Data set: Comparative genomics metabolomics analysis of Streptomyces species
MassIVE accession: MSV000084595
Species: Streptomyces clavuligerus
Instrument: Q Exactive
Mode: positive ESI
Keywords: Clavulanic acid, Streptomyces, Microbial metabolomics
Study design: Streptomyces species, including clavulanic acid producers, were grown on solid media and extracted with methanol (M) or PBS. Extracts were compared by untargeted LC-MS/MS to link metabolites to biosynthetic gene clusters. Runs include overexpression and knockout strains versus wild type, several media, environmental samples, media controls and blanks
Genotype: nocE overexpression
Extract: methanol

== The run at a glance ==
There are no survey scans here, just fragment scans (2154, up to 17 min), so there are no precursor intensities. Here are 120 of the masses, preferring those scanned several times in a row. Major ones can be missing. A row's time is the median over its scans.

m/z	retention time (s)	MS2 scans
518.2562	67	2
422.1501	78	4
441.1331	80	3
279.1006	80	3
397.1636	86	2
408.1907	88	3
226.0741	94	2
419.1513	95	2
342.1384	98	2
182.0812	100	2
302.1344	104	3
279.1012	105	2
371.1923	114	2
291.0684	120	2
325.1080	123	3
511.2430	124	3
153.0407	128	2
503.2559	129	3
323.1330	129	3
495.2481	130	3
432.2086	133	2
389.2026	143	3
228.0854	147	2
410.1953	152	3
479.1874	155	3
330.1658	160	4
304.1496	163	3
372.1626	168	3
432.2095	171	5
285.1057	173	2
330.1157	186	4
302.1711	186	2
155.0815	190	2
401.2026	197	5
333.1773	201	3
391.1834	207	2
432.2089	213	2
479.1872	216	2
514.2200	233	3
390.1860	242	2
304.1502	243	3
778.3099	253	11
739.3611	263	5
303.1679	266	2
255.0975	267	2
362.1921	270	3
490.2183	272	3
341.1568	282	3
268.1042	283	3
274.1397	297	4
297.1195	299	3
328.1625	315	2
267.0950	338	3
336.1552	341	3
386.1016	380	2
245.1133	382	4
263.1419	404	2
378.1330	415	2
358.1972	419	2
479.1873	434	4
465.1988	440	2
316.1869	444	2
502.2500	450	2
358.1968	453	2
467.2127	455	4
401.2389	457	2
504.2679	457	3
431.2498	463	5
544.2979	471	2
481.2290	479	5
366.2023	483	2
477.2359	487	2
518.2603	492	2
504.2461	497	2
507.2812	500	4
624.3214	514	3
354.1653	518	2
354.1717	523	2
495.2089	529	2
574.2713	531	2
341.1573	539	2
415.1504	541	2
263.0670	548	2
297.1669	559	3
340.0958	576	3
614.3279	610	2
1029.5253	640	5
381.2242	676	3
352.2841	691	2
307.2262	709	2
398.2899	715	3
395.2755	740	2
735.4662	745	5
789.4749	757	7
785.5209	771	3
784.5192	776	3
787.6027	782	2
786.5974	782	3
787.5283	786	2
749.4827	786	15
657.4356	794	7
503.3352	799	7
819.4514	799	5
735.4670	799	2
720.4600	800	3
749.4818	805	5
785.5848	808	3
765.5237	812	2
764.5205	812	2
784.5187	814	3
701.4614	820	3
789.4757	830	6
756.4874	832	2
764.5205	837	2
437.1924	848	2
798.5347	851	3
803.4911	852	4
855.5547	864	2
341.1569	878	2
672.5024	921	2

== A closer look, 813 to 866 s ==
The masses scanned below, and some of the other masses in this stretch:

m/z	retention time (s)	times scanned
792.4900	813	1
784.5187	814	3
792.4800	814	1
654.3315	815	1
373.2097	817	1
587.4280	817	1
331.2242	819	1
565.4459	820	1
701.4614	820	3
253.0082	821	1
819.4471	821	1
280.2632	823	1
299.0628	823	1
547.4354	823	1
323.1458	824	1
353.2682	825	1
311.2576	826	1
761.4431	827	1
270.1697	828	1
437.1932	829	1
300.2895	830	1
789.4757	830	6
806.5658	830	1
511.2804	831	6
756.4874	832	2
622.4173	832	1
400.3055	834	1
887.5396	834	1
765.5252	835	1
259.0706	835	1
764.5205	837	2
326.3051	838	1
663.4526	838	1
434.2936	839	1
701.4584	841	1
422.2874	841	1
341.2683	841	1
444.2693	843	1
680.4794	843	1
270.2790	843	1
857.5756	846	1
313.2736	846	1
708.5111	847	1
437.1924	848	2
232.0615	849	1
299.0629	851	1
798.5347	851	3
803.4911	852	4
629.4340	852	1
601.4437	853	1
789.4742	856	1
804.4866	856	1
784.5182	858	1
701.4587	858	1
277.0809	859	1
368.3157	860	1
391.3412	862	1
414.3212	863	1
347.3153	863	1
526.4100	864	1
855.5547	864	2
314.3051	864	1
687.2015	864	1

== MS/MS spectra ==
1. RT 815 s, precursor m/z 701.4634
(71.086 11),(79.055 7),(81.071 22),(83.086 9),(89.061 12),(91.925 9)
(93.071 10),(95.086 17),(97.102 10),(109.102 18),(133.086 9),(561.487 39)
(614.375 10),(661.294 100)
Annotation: Fragments with one fitting formula: 133.086 C6H13O3+, 97.102 C7H13+, 95.086 C7H11+, 83.086 C6H11+, 81.071 C6H9+, 79.055 C6H7+.

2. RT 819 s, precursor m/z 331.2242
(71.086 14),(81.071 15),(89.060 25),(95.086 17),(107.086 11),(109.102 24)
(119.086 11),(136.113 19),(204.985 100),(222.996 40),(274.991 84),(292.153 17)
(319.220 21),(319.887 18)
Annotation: Best ion formula, uncertain: C19H32NaO3+. Another ion of the same compound would help confirm this. Some main peaks are unassigned, so the spectrum may be mixed.

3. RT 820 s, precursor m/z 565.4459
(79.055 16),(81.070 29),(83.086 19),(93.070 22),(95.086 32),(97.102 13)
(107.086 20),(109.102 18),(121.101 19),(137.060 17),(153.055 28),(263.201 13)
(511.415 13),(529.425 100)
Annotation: C34H61O6+; most likely C34H60O6 as [M+H]+. No structure assigned.
Peak assignments: m/z 79.055 C6H7+ | m/z 81.070 C6H9+ | m/z 83.086 C6H11+ | m/z 93.070 C7H9+ | m/z 95.086 C7H11+ | m/z 97.102 C7H13+ | m/z 107.086 C8H11+ | m/z 109.102 C8H13+ | m/z 121.101 C9H13+ | m/z 137.060 C8H9O2+ | m/z 153.055 C8H9O3+ | m/z 263.201 C17H27O2+ | m/z 511.415 C34H55O3+ (3 H2O lost) | m/z 529.425 C34H57O4+ (2 H2O lost)

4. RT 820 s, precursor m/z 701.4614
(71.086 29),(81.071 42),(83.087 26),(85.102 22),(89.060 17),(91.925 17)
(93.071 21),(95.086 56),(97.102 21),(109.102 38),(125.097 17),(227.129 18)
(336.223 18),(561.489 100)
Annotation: Fragments with one fitting formula: 125.097 C8H13O+, 97.102 C7H13+, 95.086 C7H11+, 93.071 C7H9+, 89.060 C4H9O2+, 85.102 C6H13+.

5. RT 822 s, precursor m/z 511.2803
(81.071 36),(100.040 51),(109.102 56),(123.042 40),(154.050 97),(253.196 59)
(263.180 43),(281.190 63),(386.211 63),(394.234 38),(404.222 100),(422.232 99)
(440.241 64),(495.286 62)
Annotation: C29H39N2O6+; most likely C29H38N2O6 as [M+H]+. No structure assigned.
Peak assignments: m/z 81.071 C6H9+ | m/z 100.040 C4H6NO2+ | m/z 109.102 C8H13+ | m/z 154.050 C7H8NO3+ | m/z 253.196 C19H25+ | m/z 263.180 C20H23+ | m/z 281.190 C20H25O+ | m/z 386.211 C26H28NO2+ | m/z 404.222 C26H30NO3+ | m/z 422.232 C26H32NO4+ (C3H7NO2 lost)

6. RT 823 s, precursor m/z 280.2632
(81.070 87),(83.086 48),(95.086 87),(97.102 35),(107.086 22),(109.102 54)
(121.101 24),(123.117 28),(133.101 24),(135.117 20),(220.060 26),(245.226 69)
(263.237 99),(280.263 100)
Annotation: Composition C18H34NO+; not identified further. Likely class: Fatty Acyls.
Peak assignments: m/z 81.070 C6H9+ | m/z 83.086 C6H11+ | m/z 95.086 C7H11+ | m/z 97.102 C7H13+ | m/z 107.086 C8H11+ | m/z 109.102 C8H13+ | m/z 121.101 C9H13+ | m/z 123.117 C9H15+ | m/z 133.101 C10H13+ | m/z 135.117 C10H15+ | m/z 245.226 C18H29+ (H2O + NH3 lost) | m/z 263.237 C18H31O+ (NH3 lost) | m/z 280.263 C18H34NO+ precursor

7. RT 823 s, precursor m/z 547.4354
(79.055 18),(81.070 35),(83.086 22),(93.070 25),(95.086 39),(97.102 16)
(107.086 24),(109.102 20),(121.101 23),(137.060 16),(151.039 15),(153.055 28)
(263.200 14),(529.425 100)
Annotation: Elutes with scan 3, and together they fit one molecule, C34H60O6, as [M+H]+ there and [M+H-H2O]+ here. The ion is then C34H59O5+.
Peak assignments: m/z 79.055 C6H7+ | m/z 81.070 C6H9+ | m/z 83.086 C6H11+ | m/z 93.070 C7H9+ | m/z 95.086 C7H11+ | m/z 97.102 C7H13+ | m/z 107.086 C8H11+ | m/z 109.102 C8H13+ | m/z 121.101 C9H13+ | m/z 137.060 C8H9O2+ | m/z 151.039 C8H7O3+ | m/z 153.055 C8H9O3+ | m/z 263.200 C17H27O2+ | m/z 529.425 C34H57O4+ (H2O lost)

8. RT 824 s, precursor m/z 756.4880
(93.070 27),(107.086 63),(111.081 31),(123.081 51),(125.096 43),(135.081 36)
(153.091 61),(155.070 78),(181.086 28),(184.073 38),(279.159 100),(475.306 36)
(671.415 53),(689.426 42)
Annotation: Ranked ion formulas (unconfirmed): C40H70NO12+, score 0.67. Assuming C40H70NO12+: peaks explained: 689.426 C39H61O10+, 671.415 C39H59O9+, 475.306 C28H43O6+, 279.159 C16H23O4+, 181.086 C10H13O3+, 155.070 C8H11O3+, 153.091 C9H13O2+, 135.081 C9H11O+, 125.096 C8H13O+, 123.081 C8H11O+, 111.081 C7H11O+, 107.086 C8H11+, 93.070 C7H9+.

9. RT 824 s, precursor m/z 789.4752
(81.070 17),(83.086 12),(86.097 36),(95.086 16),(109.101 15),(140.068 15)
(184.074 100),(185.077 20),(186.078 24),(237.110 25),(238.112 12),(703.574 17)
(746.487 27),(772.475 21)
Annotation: Fragments with one fitting formula: 109.101 C8H13+, 95.086 C7H11+, 86.097 C5H12N+, 83.086 C6H11+, 81.070 C6H9+.

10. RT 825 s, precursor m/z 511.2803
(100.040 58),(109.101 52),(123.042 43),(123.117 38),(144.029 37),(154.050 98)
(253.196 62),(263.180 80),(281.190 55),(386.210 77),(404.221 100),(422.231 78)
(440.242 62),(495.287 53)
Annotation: C29H39N2O6+; most likely C29H38N2O6 as [M+H]+. No structure assigned.
Peak assignments: m/z 100.040 C4H6NO2+ | m/z 109.101 C8H13+ | m/z 123.117 C9H15+ | m/z 144.029 C5H6NO4+ | m/z 154.050 C7H8NO3+ | m/z 253.196 C19H25+ | m/z 263.180 C20H23+ | m/z 281.190 C20H25O+ | m/z 386.210 C23H30O5+• | m/z 404.221 C23H32O6+•

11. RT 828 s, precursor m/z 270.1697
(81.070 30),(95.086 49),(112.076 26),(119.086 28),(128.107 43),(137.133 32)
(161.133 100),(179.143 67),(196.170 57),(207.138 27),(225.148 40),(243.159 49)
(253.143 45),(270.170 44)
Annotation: Composition C14H24NO4+; not identified further.
Peak assignments: m/z 81.070 C6H9+ | m/z 95.086 C7H11+ | m/z 119.086 C9H11+ | m/z 137.133 C10H17+ | m/z 161.133 C12H17+ | m/z 179.143 C12H19O+ (C2H5NO3 lost) | m/z 196.170 C12H22NO+ (C2H2O3 lost) | m/z 207.138 C13H19O2+ (CH5NO2 lost) | m/z 243.159 C13H23O4+ (HCN lost) | m/z 253.143 C14H21O4+ (NH3 lost) | m/z 270.170 C14H24NO4+ precursor

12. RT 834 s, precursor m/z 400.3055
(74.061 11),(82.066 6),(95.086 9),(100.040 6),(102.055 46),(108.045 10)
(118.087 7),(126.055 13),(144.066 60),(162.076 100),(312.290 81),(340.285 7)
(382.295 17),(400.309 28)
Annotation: C22H42NO5+; most likely C22H41NO5 as [M+H]+. No structure assigned.
Peak assignments: m/z 74.061 C3H8NO+ | m/z 82.066 C5H8N+ | m/z 95.086 C7H11+ | m/z 100.040 C4H6NO2+ | m/z 102.055 C4H8NO2+ | m/z 108.045 C6H6NO+ | m/z 118.087 C5H12NO2+ | m/z 126.055 C6H8NO2+ | m/z 144.066 C6H10NO3+ | m/z 162.076 C6H12NO4+ | m/z 312.290 C19H38NO2+ (C3H4O3 lost) | m/z 340.285 C20H38NO3+ (C2H4O2 lost) | m/z 382.295 C22H40NO4+ (H2O lost) | m/z 400.309 C22H42NO5+ precursor

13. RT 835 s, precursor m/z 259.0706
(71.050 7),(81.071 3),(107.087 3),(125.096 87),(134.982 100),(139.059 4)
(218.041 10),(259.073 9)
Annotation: Best ion formula, uncertain: C9H17NaO5P+. Another ion of the same compound would help confirm this.
Peak assignments: m/z 71.050 C4H7O+ | m/z 125.096 C8H13O+ | m/z 134.982 CH5NaO4P+ | m/z 259.073 C9H17NaO5P+ precursor

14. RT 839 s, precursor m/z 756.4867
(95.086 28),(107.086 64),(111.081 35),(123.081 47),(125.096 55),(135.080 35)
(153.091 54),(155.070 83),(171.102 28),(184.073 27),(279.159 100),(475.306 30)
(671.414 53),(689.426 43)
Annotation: C40H70NO12+; most likely C40H66O12 as [M+NH4]+. No structure assigned.
Peak assignments: m/z 95.086 C7H11+ | m/z 107.086 C8H11+ | m/z 111.081 C7H11O+ | m/z 123.081 C8H11O+ | m/z 125.096 C8H13O+ | m/z 135.080 C9H11O+ | m/z 153.091 C9H13O2+ | m/z 155.070 C8H11O3+ | m/z 171.102 C9H15O3+ | m/z 279.159 C16H23O4+ | m/z 475.306 C28H43O6+ | m/z 689.426 C39H61O10+

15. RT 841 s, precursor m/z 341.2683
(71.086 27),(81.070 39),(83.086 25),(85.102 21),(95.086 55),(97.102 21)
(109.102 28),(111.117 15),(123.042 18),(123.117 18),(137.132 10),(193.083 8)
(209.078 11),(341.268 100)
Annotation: Composition C20H37O4+; not identified further.
Peak assignments: m/z 71.086 C5H11+ | m/z 81.070 C6H9+ | m/z 83.086 C6H11+ | m/z 85.102 C6H13+ | m/z 95.086 C7H11+ | m/z 97.102 C7H13+ | m/z 109.102 C8H13+ | m/z 111.117 C8H15+ | m/z 123.117 C9H15+ | m/z 137.132 C10H17+ | m/z 341.268 C20H37O4+ precursor

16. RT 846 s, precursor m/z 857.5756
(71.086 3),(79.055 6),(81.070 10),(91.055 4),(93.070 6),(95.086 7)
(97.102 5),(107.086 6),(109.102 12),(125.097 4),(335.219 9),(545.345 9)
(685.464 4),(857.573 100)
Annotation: Fragments with one fitting formula: 125.097 C8H13O+, 109.102 C8H13+, 107.086 C8H11+, 97.102 C7H13+, 95.086 C7H11+, 93.070 C7H9+, 81.070 C6H9+, 79.055 C6H7+.

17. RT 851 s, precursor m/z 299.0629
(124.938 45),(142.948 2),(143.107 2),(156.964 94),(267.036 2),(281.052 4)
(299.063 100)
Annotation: Likely inorganic or metal-containing ion.

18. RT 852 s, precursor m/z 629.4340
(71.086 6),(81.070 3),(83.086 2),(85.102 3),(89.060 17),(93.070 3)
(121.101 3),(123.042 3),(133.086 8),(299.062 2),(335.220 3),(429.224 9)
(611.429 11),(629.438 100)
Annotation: Fragments with one fitting formula: 133.086 C6H13O3+, 121.101 C9H13+, 93.070 C7H9+, 89.060 C4H9O2+, 85.102 C6H13+, 83.086 C6H11+, 81.070 C6H9+, 71.086 C5H11+.

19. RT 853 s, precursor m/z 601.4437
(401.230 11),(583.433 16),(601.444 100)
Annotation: Best ion formula, uncertain: C35H62NaO6+. A better scan would help confirm this.
Peak assignments: m/z 401.230 C22H34NaO5+ | m/z 583.433 C35H60NaO5+ (H2O lost) | m/z 601.444 C35H62NaO6+ precursor
Chance of each structure for C35H62O6 [M+Na]+: Neoannonin, CCCCCCCCCCC(O)C1CCC(C2CCC(C(O)CCCCCCCCCCC3=CC(C)OC3=O)O2)O1 (0.09) | rollidecin C, CCCCCCCCCCCCC(O)C1CCC(C2CCC(CCCCCCCC(O)CC3=CC(C)OC3=O)O2)O1 (0.03) | not listed (0.88)

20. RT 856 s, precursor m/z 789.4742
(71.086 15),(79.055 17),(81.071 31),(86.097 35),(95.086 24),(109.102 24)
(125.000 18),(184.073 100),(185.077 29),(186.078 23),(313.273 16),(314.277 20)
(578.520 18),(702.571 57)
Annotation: Fragments with one fitting formula: 109.102 C8H13+, 95.086 C7H11+, 86.097 C5H12N+, 81.071 C6H9+, 79.055 C6H7+, 71.086 C5H11+.

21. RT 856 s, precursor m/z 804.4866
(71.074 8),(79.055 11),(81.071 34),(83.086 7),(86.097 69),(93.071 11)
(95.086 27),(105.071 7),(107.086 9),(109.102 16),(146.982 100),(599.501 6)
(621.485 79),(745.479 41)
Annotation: Fragments with one fitting formula: 109.102 C8H13+, 107.086 C8H11+, 95.086 C7H11+, 86.097 C5H12N+, 81.071 C6H9+, 79.055 C6H7+.

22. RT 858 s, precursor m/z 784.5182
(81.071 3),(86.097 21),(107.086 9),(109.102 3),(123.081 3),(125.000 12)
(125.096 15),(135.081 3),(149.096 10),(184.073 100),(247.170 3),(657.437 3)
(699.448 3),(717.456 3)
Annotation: Fragments with one fitting formula: 149.096 C10H13O+, 125.096 C8H13O+, 107.086 C8H11+, 86.097 C5H12N+.

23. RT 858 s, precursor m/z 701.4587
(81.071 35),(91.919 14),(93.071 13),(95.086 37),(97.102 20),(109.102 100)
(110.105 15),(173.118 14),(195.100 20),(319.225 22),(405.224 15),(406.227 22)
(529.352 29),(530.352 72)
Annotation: Fragments with one fitting formula: 173.118 C9H17O3+, 109.102 C8H13+, 97.102 C7H13+, 95.086 C7H11+, 81.071 C6H9+.

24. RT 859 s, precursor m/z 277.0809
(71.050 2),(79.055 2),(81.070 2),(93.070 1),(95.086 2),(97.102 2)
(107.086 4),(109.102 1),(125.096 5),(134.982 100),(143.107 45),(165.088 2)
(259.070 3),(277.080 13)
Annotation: C9H19NaO6P+; most likely C9H19O6P as [M+Na]+. No structure assigned.
Peak assignments: m/z 125.096 C8H13O+ | m/z 134.982 CH5NaO4P+ | m/z 143.107 C8H15O2+ | m/z 277.080 C9H19NaO6P+ precursor

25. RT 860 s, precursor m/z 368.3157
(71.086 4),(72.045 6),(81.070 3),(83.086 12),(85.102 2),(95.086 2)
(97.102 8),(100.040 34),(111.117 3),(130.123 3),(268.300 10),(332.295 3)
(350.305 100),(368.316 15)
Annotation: [M+H]+ of C22H41NO3; probably 4-[[(Z)-octadec-9-enyl]amino]-4-oxobutanoic acid, CCCCCCCCC=CCCCCCCCCNC(=O)CCC(=O)O or a near isomer.
Peak assignments: m/z 72.045 C3H6NO+ | m/z 83.086 C6H11+ | m/z 97.102 C7H13+ | m/z 100.040 C4H6NO2+ | m/z 268.300 C18H38N+ | m/z 350.305 C22H40NO2+ (H2O lost) | m/z 368.316 C22H42NO3+ precursor

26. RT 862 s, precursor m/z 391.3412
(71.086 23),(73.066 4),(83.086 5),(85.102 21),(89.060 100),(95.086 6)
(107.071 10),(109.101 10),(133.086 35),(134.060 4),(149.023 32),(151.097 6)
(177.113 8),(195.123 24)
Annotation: Tentatively 2-[2-[2-(2-tetradecoxyethoxy)ethoxy]ethoxy]ethanol, CCCCCCCCCCCCCCOCCOCCOCCOCCO or a related isomer (C22H46O5, [M+H]+).
Peak assignments: m/z 71.086 C5H11+ | m/z 73.066 C4H9O+ | m/z 83.086 C6H11+ | m/z 85.102 C6H13+ | m/z 95.086 C7H11+ | m/z 107.071 C4H11O3+ | m/z 109.101 C8H13+ | m/z 151.097 C6H15O4+ | m/z 195.123 C8H19O5+

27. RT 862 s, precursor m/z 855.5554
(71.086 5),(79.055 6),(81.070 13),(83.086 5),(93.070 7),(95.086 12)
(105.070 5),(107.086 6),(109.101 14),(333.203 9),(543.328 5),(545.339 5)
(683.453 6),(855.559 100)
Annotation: Fragments with one fitting formula: 109.101 C8H13+, 107.086 C8H11+, 105.070 C8H9+, 95.086 C7H11+, 93.070 C7H9+, 83.086 C6H11+, 81.070 C6H9+, 79.055 C6H7+.

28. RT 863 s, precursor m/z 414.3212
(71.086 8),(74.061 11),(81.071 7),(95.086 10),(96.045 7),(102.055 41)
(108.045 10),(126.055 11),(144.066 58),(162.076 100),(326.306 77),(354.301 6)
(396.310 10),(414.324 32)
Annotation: Tentatively Glu-C18:0, CCCCCCCCCCCCCCCCCC(=O)NC(CCC(=O)O)C(=O)O or a related isomer (C23H43NO5, [M+H]+).
Peak assignments: m/z 71.086 C5H11+ | m/z 74.061 C3H8NO+ | m/z 81.071 C6H9+ | m/z 95.086 C7H11+ | m/z 96.045 C5H6NO+ | m/z 102.055 C4H8NO2+ | m/z 108.045 C6H6NO+ | m/z 126.055 C6H8NO2+ | m/z 144.066 C6H10NO3+ | m/z 162.076 C6H12NO4+ | m/z 326.306 C20H40NO2+ (C3H4O3 lost) | m/z 354.301 C21H40NO3+ (C2H4O2 lost) | m/z 414.324 C23H44NO5+ precursor

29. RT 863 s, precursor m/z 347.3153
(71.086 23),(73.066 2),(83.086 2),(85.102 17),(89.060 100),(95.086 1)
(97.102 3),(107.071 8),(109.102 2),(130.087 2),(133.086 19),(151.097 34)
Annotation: [M+H]+ of C20H42O4; probably 2-[2-(2-tetradecoxyethoxy)ethoxy]ethanol, CCCCCCCCCCCCCCOCCOCCOCCO or a near isomer.
Peak assignments: m/z 71.086 C5H11+ | m/z 85.102 C6H13+ | m/z 107.071 C4H11O3+ | m/z 151.097 C6H15O4+

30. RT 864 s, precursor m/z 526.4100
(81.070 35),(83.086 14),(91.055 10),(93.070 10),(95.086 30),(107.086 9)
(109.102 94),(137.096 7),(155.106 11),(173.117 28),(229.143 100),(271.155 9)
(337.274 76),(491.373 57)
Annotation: Composition C30H56NO6+; not identified further. Likely class: Glycerolipids.
Peak assignments: m/z 81.070 C6H9+ | m/z 83.086 C6H11+ | m/z 91.055 C7H7+ | m/z 93.070 C7H9+ | m/z 95.086 C7H11+ | m/z 107.086 C8H11+ | m/z 109.102 C8H13+ | m/z 137.096 C9H13O+ | m/z 155.106 C9H15O2+ | m/z 173.117 C9H17O3+ | m/z 229.143 C12H21O4+ | m/z 271.155 C14H23O5+ | m/z 337.274 C21H37O3+ | m/z 491.373 C30H51O5+ (H2O + NH3 lost)

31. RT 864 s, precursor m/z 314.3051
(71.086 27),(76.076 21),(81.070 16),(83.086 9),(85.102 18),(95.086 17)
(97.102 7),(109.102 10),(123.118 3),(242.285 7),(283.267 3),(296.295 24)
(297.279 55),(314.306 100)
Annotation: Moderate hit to Heptadecanoyl Ethanolamide, CCCCCCCCCCCCCCCCC(=O)NCCO; C19H39NO2 as [M+H]+. The formula is firmer than the structure. Chain, branch and double-bond positions are not determined.
Peak assignments: m/z 71.086 C5H11+ | m/z 81.070 C6H9+ | m/z 83.086 C6H11+ | m/z 85.102 C6H13+ | m/z 95.086 C7H11+ | m/z 97.102 C7H13+ | m/z 109.102 C8H13+ | m/z 123.118 C9H15+ | m/z 296.295 C19H38NO+ (H2O lost) | m/z 297.279 C19H37O2+ (NH3 lost) | m/z 314.306 C19H40NO2+ precursor

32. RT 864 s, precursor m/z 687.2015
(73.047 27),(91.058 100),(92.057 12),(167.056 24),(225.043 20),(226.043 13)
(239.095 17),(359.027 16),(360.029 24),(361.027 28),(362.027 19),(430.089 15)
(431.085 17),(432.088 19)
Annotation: No confident match or formula.

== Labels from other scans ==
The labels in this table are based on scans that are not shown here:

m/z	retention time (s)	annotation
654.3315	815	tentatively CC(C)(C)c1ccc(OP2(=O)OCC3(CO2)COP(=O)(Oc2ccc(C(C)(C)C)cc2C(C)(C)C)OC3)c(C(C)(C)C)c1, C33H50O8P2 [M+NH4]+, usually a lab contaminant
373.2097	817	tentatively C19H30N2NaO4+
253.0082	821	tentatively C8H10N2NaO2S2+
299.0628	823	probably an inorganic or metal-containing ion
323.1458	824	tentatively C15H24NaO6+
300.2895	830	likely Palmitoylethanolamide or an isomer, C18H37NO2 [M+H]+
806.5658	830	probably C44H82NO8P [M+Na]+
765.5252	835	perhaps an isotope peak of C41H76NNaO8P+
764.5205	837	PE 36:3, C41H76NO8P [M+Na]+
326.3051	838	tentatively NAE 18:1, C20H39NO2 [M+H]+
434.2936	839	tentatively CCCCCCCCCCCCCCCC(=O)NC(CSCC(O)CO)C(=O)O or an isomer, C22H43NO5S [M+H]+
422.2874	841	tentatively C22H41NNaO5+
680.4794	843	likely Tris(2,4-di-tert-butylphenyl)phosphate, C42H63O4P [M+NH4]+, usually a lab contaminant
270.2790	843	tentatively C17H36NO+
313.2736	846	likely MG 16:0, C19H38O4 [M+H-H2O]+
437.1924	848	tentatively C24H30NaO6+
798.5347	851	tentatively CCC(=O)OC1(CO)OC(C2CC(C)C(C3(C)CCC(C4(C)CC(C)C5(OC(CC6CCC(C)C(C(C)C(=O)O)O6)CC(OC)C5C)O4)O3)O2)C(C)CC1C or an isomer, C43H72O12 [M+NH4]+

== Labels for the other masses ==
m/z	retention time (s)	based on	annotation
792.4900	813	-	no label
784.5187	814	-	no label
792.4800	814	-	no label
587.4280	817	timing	probably [M+Na]+ of the molecule that gives 565.4459 (C34H60O6)
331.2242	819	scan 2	tentatively C19H32NaO3+ (the spectrum may be mixed)
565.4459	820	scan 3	probably C34H60O6 [M+H]+
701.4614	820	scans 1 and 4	no label
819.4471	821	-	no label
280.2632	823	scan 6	C18H34NO+
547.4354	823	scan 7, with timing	probably [M+H-H2O]+ of the molecule that gives 565.4459 (C34H60O6)
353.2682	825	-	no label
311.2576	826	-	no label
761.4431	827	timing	probably [M+Na]+ of the molecule that gives 756.4874 (C40H66O12)
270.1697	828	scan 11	C14H24NO4+
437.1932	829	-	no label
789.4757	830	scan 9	no label
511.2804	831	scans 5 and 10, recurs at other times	probably C29H38N2O6 [M+H]+ (perhaps background, or a peak's tail)
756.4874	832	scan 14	probably C40H66O12 [M+NH4]+
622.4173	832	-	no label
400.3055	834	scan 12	probably C22H41NO5 [M+H]+
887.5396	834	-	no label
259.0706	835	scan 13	tentatively C9H17NaO5P+
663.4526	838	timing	probably [M+H]+ of the molecule that gives 680.4794 (likely Tris(2,4-di-tert-butylphenyl)phosphate), usually a lab contaminant
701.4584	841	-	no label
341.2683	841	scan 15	C20H37O4+
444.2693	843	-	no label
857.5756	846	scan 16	no label
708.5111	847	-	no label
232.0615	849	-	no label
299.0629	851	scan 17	probably an inorganic or metal-containing ion
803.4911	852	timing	probably [M+Na]+ of the molecule that gives 798.5347 (C43H72O12)
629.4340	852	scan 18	no label
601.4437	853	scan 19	tentatively C35H62NaO6+
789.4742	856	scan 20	no label
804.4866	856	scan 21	no label
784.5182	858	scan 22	no label
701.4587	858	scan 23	no label
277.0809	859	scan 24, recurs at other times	probably C9H19O6P [M+Na]+ (perhaps background, or a peak's tail)
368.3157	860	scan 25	likely 4-[[(Z)-octadec-9-enyl]amino]-4-oxobutanoic acid or an isomer, C22H41NO3 [M+H]+
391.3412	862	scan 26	tentatively 2-[2-[2-(2-tetradecoxyethoxy)ethoxy]ethoxy]ethanol or an isomer, C22H46O5 [M+H]+, usually a lab contaminant
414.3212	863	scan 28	tentatively Glu-C18:0 or an isomer, C23H43NO5 [M+H]+
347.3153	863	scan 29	likely 2-[2-(2-tetradecoxyethoxy)ethoxy]ethanol or an isomer, C20H42O4 [M+H]+, usually a lab contaminant
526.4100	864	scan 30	C30H56NO6+
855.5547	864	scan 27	no label
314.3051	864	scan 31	tentatively Heptadecanoyl Ethanolamide or an isomer, C19H39NO2 [M+H]+
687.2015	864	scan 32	no label

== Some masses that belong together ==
- At 820 s, 3 masses probably come from one molecule, C34H60O6: 565.4459 [M+H]+, 587.4280 [M+Na]+ and 547.4354 [M+H-H2O]+.
- At 832 s, 2 masses probably come from one molecule, C40H66O12: 756.4874 [M+NH4]+ and 761.4431 [M+Na]+.
- At 843 s, 2 masses probably come from one molecule, likely Tris(2,4-di-tert-butylphenyl)phosphate (C42H63O4P), usually a lab contaminant: 680.4794 [M+NH4]+ and 663.4526 [M+H]+.
- At 851 s, 2 masses probably come from one molecule, tentatively CCC(=O)OC1(CO)OC(C2CC(C)C(C3(C)CCC(C4(C)CC(C)C5(OC(CC6CCC(C)C(C(C)C(=O)O)O6)CC(OC)C5C)O4)O3)O2)C(C)CC1C or an isomer (C43H72O12): 798.5347 [M+NH4]+ and 803.4911 [M+Na]+.